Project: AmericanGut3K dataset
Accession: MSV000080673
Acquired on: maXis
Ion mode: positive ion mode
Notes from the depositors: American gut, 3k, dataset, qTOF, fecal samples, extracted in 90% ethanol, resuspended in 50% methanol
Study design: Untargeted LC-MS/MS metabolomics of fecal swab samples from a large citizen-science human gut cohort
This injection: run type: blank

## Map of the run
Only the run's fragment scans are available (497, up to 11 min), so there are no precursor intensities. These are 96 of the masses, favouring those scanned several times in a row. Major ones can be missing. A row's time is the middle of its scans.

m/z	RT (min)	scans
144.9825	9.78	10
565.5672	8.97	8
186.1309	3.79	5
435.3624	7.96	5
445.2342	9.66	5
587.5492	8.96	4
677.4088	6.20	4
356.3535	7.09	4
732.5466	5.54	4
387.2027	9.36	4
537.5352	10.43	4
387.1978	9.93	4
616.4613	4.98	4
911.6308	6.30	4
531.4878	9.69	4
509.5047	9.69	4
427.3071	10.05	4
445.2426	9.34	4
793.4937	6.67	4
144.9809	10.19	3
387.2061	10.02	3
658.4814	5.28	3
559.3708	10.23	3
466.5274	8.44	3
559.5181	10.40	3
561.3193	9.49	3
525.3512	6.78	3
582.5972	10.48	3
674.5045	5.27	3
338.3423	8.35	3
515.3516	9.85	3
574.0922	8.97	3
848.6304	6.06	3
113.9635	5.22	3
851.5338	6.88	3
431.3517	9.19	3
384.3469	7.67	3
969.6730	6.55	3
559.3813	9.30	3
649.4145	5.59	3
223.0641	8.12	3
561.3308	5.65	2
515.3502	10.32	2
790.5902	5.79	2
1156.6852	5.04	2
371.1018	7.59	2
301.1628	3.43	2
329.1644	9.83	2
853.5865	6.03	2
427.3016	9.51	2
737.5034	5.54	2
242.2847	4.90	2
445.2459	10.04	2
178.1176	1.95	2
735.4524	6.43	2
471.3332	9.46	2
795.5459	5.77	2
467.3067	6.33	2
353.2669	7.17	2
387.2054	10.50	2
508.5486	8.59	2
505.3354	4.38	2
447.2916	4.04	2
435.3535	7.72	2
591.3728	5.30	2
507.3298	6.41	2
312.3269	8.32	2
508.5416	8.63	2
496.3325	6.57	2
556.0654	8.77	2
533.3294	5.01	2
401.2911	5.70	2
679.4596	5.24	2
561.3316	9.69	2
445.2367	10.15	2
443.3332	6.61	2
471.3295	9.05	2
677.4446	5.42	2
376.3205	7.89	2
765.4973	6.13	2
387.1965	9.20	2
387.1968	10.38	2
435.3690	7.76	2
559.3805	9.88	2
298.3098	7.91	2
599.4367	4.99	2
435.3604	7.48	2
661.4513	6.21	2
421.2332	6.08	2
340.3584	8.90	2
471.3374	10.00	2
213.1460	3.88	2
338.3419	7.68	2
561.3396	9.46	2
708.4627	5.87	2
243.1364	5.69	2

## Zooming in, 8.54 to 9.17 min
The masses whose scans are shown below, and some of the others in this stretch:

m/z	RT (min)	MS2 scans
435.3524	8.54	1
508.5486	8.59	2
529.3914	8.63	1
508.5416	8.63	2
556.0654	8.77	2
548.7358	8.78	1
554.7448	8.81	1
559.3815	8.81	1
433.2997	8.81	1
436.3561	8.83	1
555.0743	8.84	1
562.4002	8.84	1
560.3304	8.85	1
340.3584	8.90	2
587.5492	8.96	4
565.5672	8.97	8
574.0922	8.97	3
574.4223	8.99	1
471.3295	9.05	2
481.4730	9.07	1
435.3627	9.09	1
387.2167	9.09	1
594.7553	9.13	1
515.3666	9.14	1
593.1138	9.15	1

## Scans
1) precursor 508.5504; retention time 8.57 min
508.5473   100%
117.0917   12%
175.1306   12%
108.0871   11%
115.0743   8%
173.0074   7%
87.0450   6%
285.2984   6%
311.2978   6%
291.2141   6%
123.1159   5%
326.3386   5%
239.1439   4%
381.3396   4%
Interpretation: Small ions: 123.1159 C9H15+, 117.0917 C6H13O2+.

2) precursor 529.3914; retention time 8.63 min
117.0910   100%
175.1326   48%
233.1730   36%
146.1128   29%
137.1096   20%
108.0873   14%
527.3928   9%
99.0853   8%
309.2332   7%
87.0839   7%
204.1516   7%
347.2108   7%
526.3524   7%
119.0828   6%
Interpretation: Tentative composition C33H53O5+. This scan alone may not settle the call. Confidence 0.81.
Peak formulas, by exact mass:
- 233.1730: C12H25O4+
- 175.1326: C9H19O3+
- 117.0910: C6H13O2+

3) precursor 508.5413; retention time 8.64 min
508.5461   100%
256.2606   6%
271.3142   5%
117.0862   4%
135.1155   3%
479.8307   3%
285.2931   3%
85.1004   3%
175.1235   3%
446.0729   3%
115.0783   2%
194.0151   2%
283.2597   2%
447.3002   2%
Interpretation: Tentative composition C34H70NO+. This scan alone may not settle the call.

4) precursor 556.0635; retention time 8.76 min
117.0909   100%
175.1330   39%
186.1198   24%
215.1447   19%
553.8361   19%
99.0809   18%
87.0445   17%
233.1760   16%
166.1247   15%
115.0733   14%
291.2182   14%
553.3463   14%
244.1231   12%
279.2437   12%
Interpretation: Small ions: 99.0809 C6H11O+, 87.0445 C4H7O2+.

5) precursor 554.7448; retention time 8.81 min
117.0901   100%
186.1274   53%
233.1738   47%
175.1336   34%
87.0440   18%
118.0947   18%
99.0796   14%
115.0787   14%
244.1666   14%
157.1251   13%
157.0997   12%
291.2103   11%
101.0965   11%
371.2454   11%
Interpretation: Small ions: 101.0965 C6H13O+, 87.0440 C4H7O2+.

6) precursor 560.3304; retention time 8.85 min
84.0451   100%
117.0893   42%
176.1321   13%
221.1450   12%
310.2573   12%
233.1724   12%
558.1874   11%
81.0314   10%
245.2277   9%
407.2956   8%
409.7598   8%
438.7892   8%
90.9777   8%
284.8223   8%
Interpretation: Small ions: 84.0451 C4H6NO+. Commonly read as 84.0451 (glutamate or glutamine fragment), though other structures fit.

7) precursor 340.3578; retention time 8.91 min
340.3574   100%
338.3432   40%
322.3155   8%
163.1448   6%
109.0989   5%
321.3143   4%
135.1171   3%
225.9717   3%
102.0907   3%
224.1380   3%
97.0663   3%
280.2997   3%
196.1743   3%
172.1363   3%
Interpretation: Tentative composition C22H46NO+.

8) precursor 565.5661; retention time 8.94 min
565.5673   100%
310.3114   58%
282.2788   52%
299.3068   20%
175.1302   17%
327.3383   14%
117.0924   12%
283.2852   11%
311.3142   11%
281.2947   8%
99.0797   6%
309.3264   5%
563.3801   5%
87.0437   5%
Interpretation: Likely N-[2-(hexadecanoylamino)ethyl]octadecanamide, CCCCCCCCCCCCCCCCCC(=O)NCCNC(=O)CCCCCCCCCCCCCCC or a close isomer (C36H72N2O2, [M+H]+). Confidence 0.74. Likely class: Fatty Acyls.
Peak formulas, by exact mass:
- 565.5673: C36H73N2O2+ precursor
- 327.3383: C20H43N2O+
- 310.3114: C20H40NO+
- 309.3264: C20H41N2+
- 299.3068: C18H39N2O+
- 282.2788: C18H36NO+
- 281.2947: C18H37N2+
- 99.0797: C6H11O+
- 87.0437: C4H7O2+

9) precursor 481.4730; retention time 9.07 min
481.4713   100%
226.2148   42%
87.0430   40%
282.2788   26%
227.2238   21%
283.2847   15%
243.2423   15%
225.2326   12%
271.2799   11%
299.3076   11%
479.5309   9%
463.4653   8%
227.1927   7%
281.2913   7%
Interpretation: Composition C30H61N2O2+; not identified further. This scan alone may not settle the call.

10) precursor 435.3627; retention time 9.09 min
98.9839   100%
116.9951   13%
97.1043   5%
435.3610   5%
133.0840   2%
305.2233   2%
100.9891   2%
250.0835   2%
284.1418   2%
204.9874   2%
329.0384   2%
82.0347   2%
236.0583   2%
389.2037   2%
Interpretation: [M+H]+ of C24H51O4P; best candidate, uncertain: Tris(2-ethylhexyl)phosphate, CCCCC(CC)COP(=O)(OCC(CC)CCCC)OCC(CC)CCCC. Confidence 0.67. Likely class: Organic phosphoric acids and derivatives.
Possible structures for C24H51O4P [M+H]+ (probability):
- Tris(2-ethylhexyl)phosphate, CCCCC(CC)COP(=O)(OCC(CC)CCCC)OCC(CC)CCCC 0.67
- dodecyl dihexyl phosphate, CCCCCCCCCCCCOP(=O)(OCCCCCC)OCCCCCC 0.05
- something else 0.28
Peak formulas, by exact mass:
- 435.3610: C24H52O4P+ precursor
- 98.9839: H4O4P+

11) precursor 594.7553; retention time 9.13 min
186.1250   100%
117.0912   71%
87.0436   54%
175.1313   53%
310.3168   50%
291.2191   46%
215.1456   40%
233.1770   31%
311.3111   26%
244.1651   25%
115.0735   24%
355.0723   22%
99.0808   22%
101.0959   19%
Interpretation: Small ions: 117.0912 C6H13O2+, 99.0808 C6H11O+, 87.0436 C4H7O2+.

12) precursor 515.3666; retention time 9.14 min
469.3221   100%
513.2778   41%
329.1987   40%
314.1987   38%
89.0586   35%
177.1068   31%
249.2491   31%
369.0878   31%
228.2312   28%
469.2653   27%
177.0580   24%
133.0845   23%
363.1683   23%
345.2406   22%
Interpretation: Precursor loses C2H6O to 469.3221. Small ions: 89.0586 C4H9O2+. Commonly read as 89.0586 (polyethylene glycol unit), though other structures fit.

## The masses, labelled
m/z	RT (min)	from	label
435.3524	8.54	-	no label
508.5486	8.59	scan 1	no label
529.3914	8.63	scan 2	tentatively C33H53O5+
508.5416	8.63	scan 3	tentatively C34H70NO+
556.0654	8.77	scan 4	no label
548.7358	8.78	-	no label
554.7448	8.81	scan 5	no label
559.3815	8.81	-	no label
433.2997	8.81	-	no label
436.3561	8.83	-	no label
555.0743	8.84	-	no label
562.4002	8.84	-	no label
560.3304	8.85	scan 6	no label
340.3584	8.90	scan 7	tentatively C22H46NO+
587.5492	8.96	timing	probably [M+Na]+ of the molecule that gives 565.5672 (likely N-[2-(hexadecanoylamino)ethyl]octadecanamide or an isomer), usually a lab contaminant
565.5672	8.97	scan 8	likely N-[2-(hexadecanoylamino)ethyl]octadecanamide or an isomer, C36H72N2O2 [M+H]+, usually a lab contaminant
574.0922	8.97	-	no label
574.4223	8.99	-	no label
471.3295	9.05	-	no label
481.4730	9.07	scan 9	probably C30H61N2O2+
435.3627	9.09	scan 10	tentatively Tris(2-ethylhexyl)phosphate, C24H51O4P [M+H]+, usually a lab contaminant
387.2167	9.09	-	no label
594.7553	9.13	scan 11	no label
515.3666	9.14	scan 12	no label
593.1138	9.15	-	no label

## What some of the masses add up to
- At 8.97 min, 2 masses probably come from one molecule, likely N-[2-(hexadecanoylamino)ethyl]octadecanamide or an isomer (C36H72N2O2), usually a lab contaminant: 565.5672 [M+H]+ and 587.5492 [M+Na]+.